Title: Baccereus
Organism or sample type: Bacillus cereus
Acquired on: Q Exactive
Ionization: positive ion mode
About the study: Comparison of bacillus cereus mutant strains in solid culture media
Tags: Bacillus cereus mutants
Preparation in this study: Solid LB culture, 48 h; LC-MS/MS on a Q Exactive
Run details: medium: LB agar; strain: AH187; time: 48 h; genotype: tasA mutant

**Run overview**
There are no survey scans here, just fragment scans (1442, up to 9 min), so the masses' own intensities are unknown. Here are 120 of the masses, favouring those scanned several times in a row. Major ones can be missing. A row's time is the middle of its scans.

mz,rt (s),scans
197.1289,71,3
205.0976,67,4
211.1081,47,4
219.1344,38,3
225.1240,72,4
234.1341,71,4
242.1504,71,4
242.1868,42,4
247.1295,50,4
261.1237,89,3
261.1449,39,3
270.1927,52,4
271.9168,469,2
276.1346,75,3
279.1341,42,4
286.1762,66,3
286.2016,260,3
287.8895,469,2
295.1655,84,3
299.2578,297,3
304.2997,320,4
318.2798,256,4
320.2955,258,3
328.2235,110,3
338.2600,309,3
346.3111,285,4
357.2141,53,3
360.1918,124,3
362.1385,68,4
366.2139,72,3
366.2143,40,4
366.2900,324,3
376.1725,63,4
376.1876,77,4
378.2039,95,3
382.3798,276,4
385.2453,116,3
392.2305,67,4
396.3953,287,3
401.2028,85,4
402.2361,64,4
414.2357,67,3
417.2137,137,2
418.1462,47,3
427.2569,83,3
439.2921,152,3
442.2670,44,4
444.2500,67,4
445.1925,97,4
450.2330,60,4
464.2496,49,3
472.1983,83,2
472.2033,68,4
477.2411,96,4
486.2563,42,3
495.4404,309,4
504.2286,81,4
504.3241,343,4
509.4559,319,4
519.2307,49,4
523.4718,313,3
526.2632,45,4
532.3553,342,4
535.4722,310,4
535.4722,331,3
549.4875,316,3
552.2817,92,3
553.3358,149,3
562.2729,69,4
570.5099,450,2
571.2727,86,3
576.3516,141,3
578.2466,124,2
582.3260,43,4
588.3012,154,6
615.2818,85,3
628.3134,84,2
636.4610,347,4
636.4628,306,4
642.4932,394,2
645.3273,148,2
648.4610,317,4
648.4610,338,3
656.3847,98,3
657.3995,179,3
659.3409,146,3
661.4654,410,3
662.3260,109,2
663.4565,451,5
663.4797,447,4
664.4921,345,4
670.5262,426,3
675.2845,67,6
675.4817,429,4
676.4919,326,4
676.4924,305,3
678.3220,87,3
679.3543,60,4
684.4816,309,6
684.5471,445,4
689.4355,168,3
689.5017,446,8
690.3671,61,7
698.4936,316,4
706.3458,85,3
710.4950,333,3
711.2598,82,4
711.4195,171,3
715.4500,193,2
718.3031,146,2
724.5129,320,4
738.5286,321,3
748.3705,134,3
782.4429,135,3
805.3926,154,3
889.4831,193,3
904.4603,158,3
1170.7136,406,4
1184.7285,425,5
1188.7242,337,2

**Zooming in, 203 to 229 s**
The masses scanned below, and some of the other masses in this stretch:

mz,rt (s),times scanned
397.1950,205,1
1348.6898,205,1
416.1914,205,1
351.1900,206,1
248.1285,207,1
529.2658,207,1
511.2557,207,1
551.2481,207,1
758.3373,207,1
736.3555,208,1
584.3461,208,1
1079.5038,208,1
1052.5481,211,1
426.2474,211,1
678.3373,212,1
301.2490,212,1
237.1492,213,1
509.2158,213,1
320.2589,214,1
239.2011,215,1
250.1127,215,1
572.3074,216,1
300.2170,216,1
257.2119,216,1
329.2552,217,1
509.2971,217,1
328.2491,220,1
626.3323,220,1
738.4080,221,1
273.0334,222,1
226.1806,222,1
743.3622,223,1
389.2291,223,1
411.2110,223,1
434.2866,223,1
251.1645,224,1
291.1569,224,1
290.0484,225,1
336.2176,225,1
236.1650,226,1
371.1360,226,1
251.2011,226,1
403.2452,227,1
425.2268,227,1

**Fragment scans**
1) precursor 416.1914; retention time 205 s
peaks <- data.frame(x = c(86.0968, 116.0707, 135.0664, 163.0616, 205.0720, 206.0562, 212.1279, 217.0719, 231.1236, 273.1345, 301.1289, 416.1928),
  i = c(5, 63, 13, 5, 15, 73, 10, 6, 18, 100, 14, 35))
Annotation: Likely formula C20H25N5O5 ([M+H]+, ion C20H26N5O5+). Estimated probability 0.97.
Peaks: 86.0968 = C5H12N+; 116.0707 = C5H10NO2+; 135.0664 = C6H7N4+; 163.0616 = C7H7N4O+; 205.0720 = C9H9N4O2+; 206.0562 = C9H8N3O3+; 212.1279 = C11H18NO3+; 217.0719 = C10H9N4O2+; 273.1345 = C14H17N4O2+; 301.1289 = C15H17N4O3+; 416.1928 = precursor

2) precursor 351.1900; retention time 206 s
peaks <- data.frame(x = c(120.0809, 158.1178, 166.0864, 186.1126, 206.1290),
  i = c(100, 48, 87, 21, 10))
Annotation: By mass alone: 158.1178 C8H16NO2+, 120.0809 C8H10N+. Often a marker: 120.0809 (phenylalanine immonium); isomers are possible.

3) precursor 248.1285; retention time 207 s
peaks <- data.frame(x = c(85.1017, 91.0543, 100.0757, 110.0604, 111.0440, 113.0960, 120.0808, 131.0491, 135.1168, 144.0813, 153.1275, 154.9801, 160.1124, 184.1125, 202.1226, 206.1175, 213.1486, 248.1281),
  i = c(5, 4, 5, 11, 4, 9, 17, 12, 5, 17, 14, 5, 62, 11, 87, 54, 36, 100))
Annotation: Likely formula C14H17NO3 ([M+H]+, ion C14H18NO3+). Estimated probability 0.96.
Peaks: 85.1017 = C6H13+; 91.0543 = C7H7+; 100.0757 = C5H10NO+; 110.0604 = C6H8NO+; 111.0440 = C6H7O2+; 113.0960 = C7H13O+; 120.0808 = C8H10N+; 131.0491 = C9H7O+; 135.1168 = C10H15+; 144.0813 = C10H10N+; 160.1124 = C11H14N+; 184.1125 = C13H14N+; 202.1226 = C13H16NO+; 206.1175 = C12H16NO2+; 248.1281 = precursor
Structure candidates for C14H17NO3 [M+H]+, most likely first: 2-(4-oxopent-2-en-2-ylamino)-3-phenylpropanoic acid, CC(=O)C=C(C)NC(Cc1ccccc1)C(=O)O: 44%; something else: 56%

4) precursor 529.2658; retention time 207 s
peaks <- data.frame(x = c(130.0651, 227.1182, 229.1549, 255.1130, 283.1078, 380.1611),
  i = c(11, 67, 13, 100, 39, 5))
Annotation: Likely formula C27H36N4O7 ([M+H]+, ion C27H37N4O7+). Another ion of the same compound would help confirm this. Estimated probability 0.80.
Peaks: 130.0651 = C9H8N+; 227.1182 = C14H15N2O+; 229.1549 = C11H21N2O3+; 255.1130 = C15H15N2O2+; 283.1078 = C16H15N2O3+; 380.1611 = C21H22N3O4+

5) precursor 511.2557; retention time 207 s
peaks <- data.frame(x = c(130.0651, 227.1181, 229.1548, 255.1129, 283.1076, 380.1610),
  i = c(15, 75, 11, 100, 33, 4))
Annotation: Comes out with scan 4, and together they fit one molecule, C27H36N4O7, as [M+H]+ there and [M+H-H2O]+ here. The ion is then C27H35N4O6+.
Peaks: 130.0651 = C9H8N+; 227.1181 = C14H15N2O+; 229.1548 = C11H21N2O3+; 255.1129 = C15H15N2O2+; 283.1076 = C16H15N2O3+; 380.1610 = C21H22N3O4+

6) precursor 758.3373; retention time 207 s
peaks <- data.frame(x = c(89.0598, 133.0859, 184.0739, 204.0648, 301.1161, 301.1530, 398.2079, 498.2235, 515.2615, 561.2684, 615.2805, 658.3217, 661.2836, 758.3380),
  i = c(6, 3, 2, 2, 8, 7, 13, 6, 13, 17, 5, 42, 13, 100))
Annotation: Likely formula C38H49N5O10 ([M+Na]+, ion C38H49N5NaO10+). Estimated probability 0.80.
Peaks: 301.1161 = C14H18N2NaO4+; 301.1530 = C15H22N2NaO3+; 661.2836 = C33H42N4NaO9+; 758.3380 = precursor

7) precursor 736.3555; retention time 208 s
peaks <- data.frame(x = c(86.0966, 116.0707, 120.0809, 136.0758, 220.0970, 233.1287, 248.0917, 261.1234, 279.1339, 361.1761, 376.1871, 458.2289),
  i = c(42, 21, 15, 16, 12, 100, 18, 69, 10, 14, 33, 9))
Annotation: Elutes with scan 6, and together they fit one molecule, C38H49N5O10, as [M+Na]+ there and [M+H]+ here. So this ion is probably C38H50N5O10+.
Peaks: 86.0966 = C5H12N+; 116.0707 = C5H10NO2+; 120.0809 = C8H10N+; 136.0758 = C8H10NO+; 220.0970 = C12H14NO3+; 233.1287 = C13H17N2O2+; 248.0917 = C13H14NO4+; 261.1234 = C14H17N2O3+; 279.1339 = C14H19N2O4+; 361.1761 = C19H25N2O5+; 376.1871 = C19H26N3O5+; 458.2289 = C24H32N3O6+

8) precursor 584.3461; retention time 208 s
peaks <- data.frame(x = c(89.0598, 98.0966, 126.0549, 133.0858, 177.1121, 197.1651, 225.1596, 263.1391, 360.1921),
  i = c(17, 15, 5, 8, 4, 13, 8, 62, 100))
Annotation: Likely formula C31H45N5O6 ([M+H]+, ion C31H46N5O6+). Estimated probability 0.93. Likely class: Polypeptides.
Peaks: 98.0966 = C6H12N+; 126.0549 = C6H8NO2+; 197.1651 = C11H21N2O+; 225.1596 = C12H21N2O2+; 263.1391 = C14H19N2O3+; 360.1921 = C19H26N3O4+

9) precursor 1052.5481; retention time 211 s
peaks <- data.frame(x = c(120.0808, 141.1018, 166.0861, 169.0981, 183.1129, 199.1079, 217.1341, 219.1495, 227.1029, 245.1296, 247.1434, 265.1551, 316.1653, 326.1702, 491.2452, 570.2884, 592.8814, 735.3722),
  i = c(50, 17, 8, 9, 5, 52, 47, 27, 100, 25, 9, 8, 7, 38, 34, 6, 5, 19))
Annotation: Tentatively CC(NC(=O)C(NC(=O)C(N)Cc1ccccc1)C(C)C)C(=O)N1CCCC1C(=O)NC(Cc1ccccc1)C(=O)N1CCCC1C(=O)NC(CCC(=O)O)C(=O)NC(C(=O)NC(Cc1ccccc1)C(=O)O)C(C)C or a related isomer (C55H73N9O12, [M+H]+). Estimated probability 0.60.
Peaks: 120.0808 = C8H10N+; 141.1018 = C7H13N2O+; 166.0861 = C9H12NO2+; 169.0981 = C8H13N2O2+; 183.1129 = C9H15N2O2+; 199.1079 = C9H15N2O3+; 217.1341 = C13H17N2O+; 219.1495 = C13H19N2O+; 227.1029 = C10H15N2O4+; 245.1296 = C14H17N2O2+; 247.1434 = C14H19N2O2+; 265.1551 = C14H21N2O3+; 316.1653 = C17H22N3O3+

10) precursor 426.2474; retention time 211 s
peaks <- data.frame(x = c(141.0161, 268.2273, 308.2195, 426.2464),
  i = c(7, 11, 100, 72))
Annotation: Tentative formulas, best first: C20H37NNaO7+ 0.57. The first would be C20H37NO7 as [M+Na]+. Under C20H37NNaO7+: fragments: 308.2195 C16H31NNaO3+, 268.2273 C16H30NO2+, 141.0161 C4H6NaO4+.

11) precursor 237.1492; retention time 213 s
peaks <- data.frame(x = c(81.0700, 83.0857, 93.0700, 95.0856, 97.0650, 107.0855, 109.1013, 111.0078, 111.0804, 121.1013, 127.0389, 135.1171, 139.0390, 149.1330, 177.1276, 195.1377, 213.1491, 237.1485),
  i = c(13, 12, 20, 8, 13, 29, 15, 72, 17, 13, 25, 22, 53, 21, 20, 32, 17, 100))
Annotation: The ion is C14H21O3+. Estimated probability 1.00.
Peaks: 81.0700 = C6H9+; 83.0857 = C6H11+; 93.0700 = C7H9+; 95.0856 = C7H11+; 97.0650 = C6H9O+; 107.0855 = C8H11+; 109.1013 = C8H13+; 111.0078 = C5H3O3+; 111.0804 = C7H11O+; 121.1013 = C9H13+; 127.0389 = C6H7O3+; 135.1171 = C10H15+; 139.0390 = C7H7O3+; 149.1330 = C11H17+; 177.1276 = C12H17O+; 195.1377 = C12H19O2+; 237.1485 = precursor

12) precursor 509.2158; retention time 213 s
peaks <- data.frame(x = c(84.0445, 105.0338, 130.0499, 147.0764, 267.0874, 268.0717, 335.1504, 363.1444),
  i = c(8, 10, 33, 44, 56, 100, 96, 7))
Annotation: Tentative composition C25H29N6O6+. Estimated probability 0.66.
Peaks: 84.0445 = C4H6NO+; 105.0338 = C7H5O+; 130.0499 = C5H8NO3+; 147.0764 = C5H11N2O3+; 268.0717 = C14H10N3O3+; 363.1444 = C20H19N4O3+
Structure candidates for C25H28N6O6 [M+H]+, most likely first: CCC(C)C(NC(=O)c1cccc2nc3c(C(N)=O)cccc3nc12)C(=O)NC(CCC(N)=O)C(=O)O (in silico): 20%; something else: 80%

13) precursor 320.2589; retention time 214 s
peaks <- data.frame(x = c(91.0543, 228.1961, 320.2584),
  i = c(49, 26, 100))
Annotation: Likely formula C20H34NO2 ([M]+, ion C20H34NO2+). Estimated probability 0.85.
Peaks: 91.0543 = C7H7+; 228.1961 = C13H26NO2+; 320.2584 = precursor
Structure candidates for C20H34NO2 [M]+, most likely first: C[N+](C)(CCCCCCCCCCC(=O)O)Cc1ccccc1 (in silico): 16%; something else: 84%

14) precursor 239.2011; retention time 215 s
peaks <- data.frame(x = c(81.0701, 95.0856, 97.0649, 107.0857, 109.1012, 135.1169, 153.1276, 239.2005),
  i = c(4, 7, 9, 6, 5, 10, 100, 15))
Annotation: The ion is C15H27O2+. Estimated probability 0.99.
Peaks: 81.0701 = C6H9+; 95.0856 = C7H11+; 97.0649 = C6H9O+; 107.0857 = C8H11+; 109.1012 = C8H13+; 135.1169 = C10H15+; 153.1276 = C10H17O+; 239.2005 = precursor

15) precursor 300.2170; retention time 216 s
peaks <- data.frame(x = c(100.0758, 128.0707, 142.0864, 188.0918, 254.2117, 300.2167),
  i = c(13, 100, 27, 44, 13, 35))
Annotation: Likely formula C16H29NO4 ([M+H]+, ion C16H30NO4+). Estimated probability 0.99. Likely class: Carboxylic acids and derivatives.
Peaks: 100.0758 = C5H10NO+; 128.0707 = C6H10NO2+; 142.0864 = C7H12NO2+; 188.0918 = C8H14NO4+; 254.2117 = C15H28NO2+; 300.2167 = precursor
Structure candidates for C16H29NO4 [M+H]+, most likely first: 4-(2-ethylhexoxy)-4-oxo-2-pyrrolidin-1-ylbutanoic acid, CCCCC(CC)COC(=O)CC(C(=O)O)N1CCCC1: 22%; CCCCC(CC)COC(=O)CCN1CCCC1C(=O)O (in silico): 8%; something else: 70%

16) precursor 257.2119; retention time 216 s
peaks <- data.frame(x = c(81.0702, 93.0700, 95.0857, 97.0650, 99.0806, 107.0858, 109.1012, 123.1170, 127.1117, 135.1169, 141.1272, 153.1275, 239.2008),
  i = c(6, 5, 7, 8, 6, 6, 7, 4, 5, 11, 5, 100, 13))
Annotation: The ion is C15H29O3+. Estimated probability 0.99.
Peaks: 81.0702 = C6H9+; 93.0700 = C7H9+; 95.0857 = C7H11+; 97.0650 = C6H9O+; 99.0806 = C6H11O+; 107.0858 = C8H11+; 109.1012 = C8H13+; 123.1170 = C9H15+; 127.1117 = C8H15O+; 135.1169 = C10H15+; 141.1272 = C9H17O+; 153.1275 = C10H17O+; 239.2008 = C15H27O2+

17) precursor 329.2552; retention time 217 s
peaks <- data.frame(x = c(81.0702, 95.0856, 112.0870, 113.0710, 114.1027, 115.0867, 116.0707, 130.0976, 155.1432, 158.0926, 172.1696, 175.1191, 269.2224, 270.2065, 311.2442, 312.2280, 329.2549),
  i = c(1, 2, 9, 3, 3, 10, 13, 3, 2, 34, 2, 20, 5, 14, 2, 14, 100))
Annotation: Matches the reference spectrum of C10:0 N-Acyl Arginine. Formula C16H32N4O3, ion [M+H]+, structure CCCCCCCCCC(=O)NC(CCCN=C(N)N)C(=O)O.
Peaks: 81.0702 = C6H9+; 95.0856 = C7H11+; 112.0870 = C5H10N3+; 113.0710 = C5H9N2O+; 114.1027 = C5H12N3+; 115.0867 = C5H11N2O+; 116.0707 = C5H10NO2+; 130.0976 = C5H12N3O+; 155.1432 = C10H19O+ (piece *C(=O)CCCCCCCCC); 158.0926 = C6H12N3O2+ (piece *C(CCCN=C(N)N)C(=O)O); 172.1696 = C10H22NO+ (piece *NC(=O)CCCCCCCCC); 175.1191 = C6H15N4O2+ (piece *NC(CCCN=C(N)N)C(=O)O); 269.2224 = C15H29N2O2+; 270.2065 = C15H28NO3+ (piece *CCCC(NC(=O)CCCCCCCCC)C(=O)O); 311.2442 = C16H31N4O2+; 312.2280 = C16H30N3O3+; 329.2549 = precursor

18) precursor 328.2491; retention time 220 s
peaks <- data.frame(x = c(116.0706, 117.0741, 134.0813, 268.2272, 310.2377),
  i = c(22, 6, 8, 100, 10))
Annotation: Tentative composition C18H34NO4+. Estimated probability 0.58.
Peaks: 116.0706 = C5H10NO2+; 134.0813 = C5H12NO3+; 268.2272 = C16H30NO2+; 310.2377 = C18H32NO3+

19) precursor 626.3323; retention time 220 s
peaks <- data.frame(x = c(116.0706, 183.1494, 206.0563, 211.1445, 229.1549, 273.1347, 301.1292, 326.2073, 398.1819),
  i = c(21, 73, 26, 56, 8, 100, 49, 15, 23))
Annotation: Likely formula C31H43N7O7 ([M+H]+, ion C31H44N7O7+). Estimated probability 0.82.
Peaks: 116.0706 = C5H10NO2+; 183.1494 = C10H19N2O+; 206.0563 = C9H8N3O3+; 211.1445 = C11H19N2O2+; 229.1549 = C11H21N2O3+; 326.2073 = C16H28N3O4+; 398.1819 = C20H24N5O4+

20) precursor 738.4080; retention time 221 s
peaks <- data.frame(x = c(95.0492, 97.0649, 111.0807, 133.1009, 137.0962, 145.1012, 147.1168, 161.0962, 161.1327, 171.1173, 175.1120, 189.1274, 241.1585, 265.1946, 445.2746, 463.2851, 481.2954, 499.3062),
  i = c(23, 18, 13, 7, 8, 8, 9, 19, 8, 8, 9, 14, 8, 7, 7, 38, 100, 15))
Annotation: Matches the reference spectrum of Cucurbitacin B 2-O-beta-D-glucoside. Formula C38H56O13, ion [M+NH4]+, structure CC(=O)OC(C)(C)C=CC(=O)C(C)(O)C1C(O)CC2(C)C3CC=C4C(CC(OC5OC(CO)C(O)C(O)C5O)C(=O)C4(C)C)C3(C)C(=O)CC12C. Stereochemistry is not determined. Belongs to Lipids and lipid-like molecules / Steroids and steroid derivatives.
Peaks: 95.0492 = C6H7O+; 97.0649 = C6H9O+; 111.0807 = C7H11O+; 133.1009 = C10H13+; 137.0962 = C9H13O+; 145.1012 = C11H13+; 147.1168 = C11H15+; 161.0962 = C11H13O+; 161.1327 = C12H17+; 171.1173 = C13H15+; 175.1120 = C12H15O+; 189.1274 = C13H17O+; 241.1585 = C17H21O+; 265.1946 = C20H25+; 481.2954 = C30H41O5+

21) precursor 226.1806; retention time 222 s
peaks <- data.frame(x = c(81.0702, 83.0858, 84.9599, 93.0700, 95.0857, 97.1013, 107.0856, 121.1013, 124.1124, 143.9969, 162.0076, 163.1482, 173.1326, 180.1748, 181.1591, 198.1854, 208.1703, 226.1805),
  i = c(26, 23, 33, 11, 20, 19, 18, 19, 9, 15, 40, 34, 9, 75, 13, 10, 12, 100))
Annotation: Tentative composition C13H24NO2+. Estimated probability 0.80.
Peaks: 81.0702 = C6H9+; 83.0858 = C6H11+; 93.0700 = C7H9+; 95.0857 = C7H11+; 97.1013 = C7H13+; 107.0856 = C8H11+; 121.1013 = C9H13+; 124.1124 = C8H14N+; 163.1482 = C12H19+; 173.1326 = C13H17+; 180.1748 = C12H22N+; 181.1591 = C12H21O+; 198.1854 = C12H24NO+; 208.1703 = C13H22NO+; 226.1805 = precursor

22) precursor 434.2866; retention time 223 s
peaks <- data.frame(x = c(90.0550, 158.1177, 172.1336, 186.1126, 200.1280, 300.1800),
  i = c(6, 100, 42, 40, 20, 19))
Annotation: Likely formula C20H36N2O7 ([M+NH4]+, ion C20H40N3O7+). Estimated probability 0.97.
Peaks: 90.0550 = C3H8NO2+; 158.1177 = C8H16NO2+; 172.1336 = C9H18NO2+; 186.1126 = C9H16NO3+; 200.1280 = C10H18NO3+; 300.1800 = C15H26NO5+
Structure candidates for C20H36N2O7 [M+NH4]+, most likely first: CC(C)C(O)C(=O)NC(C(=O)OC(C(=O)NC(C(=O)O)C(C)C)C(C)C)C(C)C (in silico): 10%; something else: 90%

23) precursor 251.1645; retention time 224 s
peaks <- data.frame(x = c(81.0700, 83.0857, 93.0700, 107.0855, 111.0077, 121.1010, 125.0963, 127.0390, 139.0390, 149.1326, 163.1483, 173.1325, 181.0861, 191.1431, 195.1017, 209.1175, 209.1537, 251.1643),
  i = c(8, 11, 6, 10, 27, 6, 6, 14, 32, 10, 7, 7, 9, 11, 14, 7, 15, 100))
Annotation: The ion is C15H23O3+. Estimated probability 1.00.
Peaks: 81.0700 = C6H9+; 83.0857 = C6H11+; 93.0700 = C7H9+; 107.0855 = C8H11+; 111.0077 = C5H3O3+; 121.1010 = C9H13+; 125.0963 = C8H13O+; 127.0390 = C6H7O3+; 139.0390 = C7H7O3+; 149.1326 = C11H17+; 163.1483 = C12H19+; 173.1325 = C13H17+; 181.0861 = C10H13O3+; 191.1431 = C13H19O+; 195.1017 = C11H15O3+; 209.1175 = C12H17O3+; 209.1537 = C13H21O2+; 251.1643 = precursor

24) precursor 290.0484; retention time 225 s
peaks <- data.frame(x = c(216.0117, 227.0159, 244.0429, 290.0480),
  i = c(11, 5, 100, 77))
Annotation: Likely formula C14H11NO4S ([M+H]+, ion C14H12NO4S+). Estimated probability 0.87.
Peaks: 216.0117 = C11H6NO2S+; 227.0159 = C13H7O2S+; 244.0429 = C13H10NO2S+; 290.0480 = precursor

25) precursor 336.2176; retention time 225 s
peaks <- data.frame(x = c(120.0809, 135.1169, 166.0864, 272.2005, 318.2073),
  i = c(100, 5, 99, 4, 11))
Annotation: Likely formula C19H29NO4 ([M+H]+, ion C19H30NO4+). Estimated probability 0.99. Likely class: Carboxylic acids and derivatives.
Peaks: 120.0809 = C8H10N+; 135.1169 = C10H15+; 166.0864 = C9H12NO2+; 272.2005 = C18H26NO+; 318.2073 = C19H28NO3+
Structure candidates for C19H29NO4 [M+H]+, most likely first: CC(O)CCCCCCCC(=O)NC(Cc1ccccc1)C(=O)O (in silico): 9%; 3-hydroxydecanoyl phenylalanine, CCCCCCCC(O)CC(=O)NC(Cc1ccccc1)C(=O)O (in silico): 4%; something else: 87%

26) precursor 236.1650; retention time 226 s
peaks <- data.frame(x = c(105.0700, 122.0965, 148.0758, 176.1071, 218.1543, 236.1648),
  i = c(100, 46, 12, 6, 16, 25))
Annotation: Likely formula C14H21NO2 ([M+H]+, ion C14H22NO2+). Estimated probability 0.99.
Peaks: 105.0700 = C8H9+; 122.0965 = C8H12N+; 148.0758 = C9H10NO+; 176.1071 = C11H14NO+; 218.1543 = C14H20NO+; 236.1648 = precursor
Structure candidates for C14H21NO2 [M+H]+, most likely first: CCCC(O)CC(=O)NCCc1ccccc1 (in silico): 14%; CC(C)C(O)CC(=O)NCCc1ccccc1 (in silico): 4%; CC(C)CC(O)C(=O)NCCc1ccccc1 (in silico): 3%; something else: 79%

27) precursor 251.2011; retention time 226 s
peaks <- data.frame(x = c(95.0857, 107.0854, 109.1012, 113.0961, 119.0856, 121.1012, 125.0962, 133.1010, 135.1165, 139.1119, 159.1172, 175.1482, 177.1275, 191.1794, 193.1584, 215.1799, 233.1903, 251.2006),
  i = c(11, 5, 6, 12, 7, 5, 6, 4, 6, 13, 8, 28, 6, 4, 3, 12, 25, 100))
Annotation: Likely formula C16H26O2 ([M+H]+, ion C16H27O2+). Estimated probability 0.76.
Peaks: 95.0857 = C7H11+; 107.0854 = C8H11+; 109.1012 = C8H13+; 113.0961 = C7H13O+; 119.0856 = C9H11+; 121.1012 = C9H13+; 125.0962 = C8H13O+; 133.1010 = C10H13+; 135.1165 = C10H15+; 139.1119 = C9H15O+; 175.1482 = C13H19+; 177.1275 = C12H17O+; 191.1794 = C14H23+; 193.1584 = C13H21O+; 215.1799 = C16H23+; 233.1903 = C16H25O+; 251.2006 = precursor

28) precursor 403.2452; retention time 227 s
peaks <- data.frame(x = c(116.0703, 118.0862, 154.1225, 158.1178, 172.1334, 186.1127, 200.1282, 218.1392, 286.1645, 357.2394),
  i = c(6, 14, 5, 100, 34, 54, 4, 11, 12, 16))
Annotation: Likely formula C19H34N2O7 ([M+H]+, ion C19H35N2O7+). Estimated probability 0.75.
Peaks: 116.0703 = C5H10NO2+; 118.0862 = C5H12NO2+; 154.1225 = C9H16NO+; 158.1178 = C8H16NO2+; 172.1334 = C9H18NO2+; 186.1127 = C9H16NO3+; 200.1282 = C10H18NO3+; 218.1392 = C10H20NO4+; 286.1645 = C14H24NO5+; 357.2394 = C18H33N2O5+

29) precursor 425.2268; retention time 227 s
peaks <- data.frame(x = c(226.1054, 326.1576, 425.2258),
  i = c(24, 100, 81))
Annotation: Appears at about the same time as scan 28, and the two masses fit one molecule, C19H34N2O7, as [M+H]+ there and [M+Na]+ here. So this ion is probably C19H34N2NaO7+.
Peaks: 226.1054 = C9H17NNaO4+; 326.1576 = C14H25NNaO6+; 425.2258 = precursor
Structure candidates for C19H34N2O7 [M+Na]+, most likely first: CC(C)CC(O)C(=O)NC(C)C(=O)OC(C(=O)NC(C(=O)O)C(C)C)C(C)C: 14%; something else: 86%

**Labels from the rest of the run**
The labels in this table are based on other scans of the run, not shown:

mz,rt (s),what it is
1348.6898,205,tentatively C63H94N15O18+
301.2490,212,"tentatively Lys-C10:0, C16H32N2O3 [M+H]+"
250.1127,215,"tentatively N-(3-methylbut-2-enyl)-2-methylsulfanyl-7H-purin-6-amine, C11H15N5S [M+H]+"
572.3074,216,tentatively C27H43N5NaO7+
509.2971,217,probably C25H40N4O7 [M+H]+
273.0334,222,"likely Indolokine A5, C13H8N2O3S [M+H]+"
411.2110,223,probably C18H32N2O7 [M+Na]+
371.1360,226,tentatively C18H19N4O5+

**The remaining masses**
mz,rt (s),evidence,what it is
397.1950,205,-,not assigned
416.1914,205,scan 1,probably C20H25N5O5 [M+H]+
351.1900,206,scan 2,not assigned
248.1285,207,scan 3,probably C14H17NO3 [M+H]+
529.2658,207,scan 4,probably C27H36N4O7 [M+H]+
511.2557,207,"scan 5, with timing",probably [M+H-H2O]+ of the molecule that gives 529.2658 (C27H36N4O7)
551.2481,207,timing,probably [M+Na]+ of the molecule that gives 529.2658 (C27H36N4O7)
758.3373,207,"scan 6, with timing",probably [M+Na]+ of the molecule that gives 736.3555 (C38H49N5O10)
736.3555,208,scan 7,probably C38H49N5O10 [M+H]+
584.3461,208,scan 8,probably C31H45N5O6 [M+H]+
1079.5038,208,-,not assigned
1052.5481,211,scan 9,"tentatively CC(NC(=O)C(NC(=O)C(N)Cc1ccccc1)C(C)C)C(=O)N1CCCC1C(=O)NC(Cc1ccccc1)C(=O)N1CCCC1C(=O)NC(CCC(=O)O)C(=O)NC(C(=O)NC(Cc1ccccc1)C(=O)O)C(C)C or an isomer, C55H73N9O12 [M+H]+"
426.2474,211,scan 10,not assigned
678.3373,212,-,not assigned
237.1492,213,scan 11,C14H21O3+
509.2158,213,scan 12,tentatively C25H29N6O6+
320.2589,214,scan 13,probably C20H34NO2 [M]+
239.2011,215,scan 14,C15H27O2+
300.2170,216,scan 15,probably C16H29NO4 [M+H]+
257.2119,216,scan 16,C15H29O3+
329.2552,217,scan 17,"putatively C10:0 N-Acyl Arginine, C16H32N4O3 [M+H]+"
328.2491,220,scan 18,tentatively C18H34NO4+
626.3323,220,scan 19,probably C31H43N7O7 [M+H]+
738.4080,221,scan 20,"putatively Cucurbitacin B 2-O-beta-D-glucoside or an isomer, C38H56O13 [M+NH4]+"
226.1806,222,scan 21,tentatively C13H24NO2+
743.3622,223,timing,probably [M+Na]+ of the molecule that gives 738.4080 (putatively Cucurbitacin B 2-O-beta-D-glucoside or an isomer)
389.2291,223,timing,probably [M+H]+ of the molecule that gives 411.2110 (C18H32N2O7)
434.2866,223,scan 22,probably C20H36N2O7 [M+NH4]+
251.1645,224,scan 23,C15H23O3+
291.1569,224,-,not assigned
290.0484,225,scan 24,probably C14H11NO4S [M+H]+
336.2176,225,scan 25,probably C19H29NO4 [M+H]+
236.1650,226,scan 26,probably C14H21NO2 [M+H]+
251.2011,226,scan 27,probably C16H26O2 [M+H]+
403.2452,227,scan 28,probably C19H34N2O7 [M+H]+
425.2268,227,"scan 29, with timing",probably [M+Na]+ of the molecule that gives 403.2452 (C19H34N2O7)

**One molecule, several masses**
- At 207 s, 3 masses probably come from one molecule, C27H36N4O7: 529.2658 [M+H]+, 551.2481 [M+Na]+ and 511.2557 [M+H-H2O]+.
- At 208 s, 2 masses probably come from one molecule, C38H49N5O10: 736.3555 [M+H]+ and 758.3373 [M+Na]+.
- At 221 s, 2 masses probably come from one molecule, putatively Cucurbitacin B 2-O-beta-D-glucoside or an isomer (C38H56O13): 738.4080 [M+NH4]+ and 743.3622 [M+Na]+.
- At 223 s, 2 masses probably come from one molecule, C18H32N2O7: 411.2110 [M+Na]+ and 389.2291 [M+H]+.
- At 227 s, 2 masses probably come from one molecule, C19H34N2O7: 403.2452 [M+H]+ and 425.2268 [M+Na]+.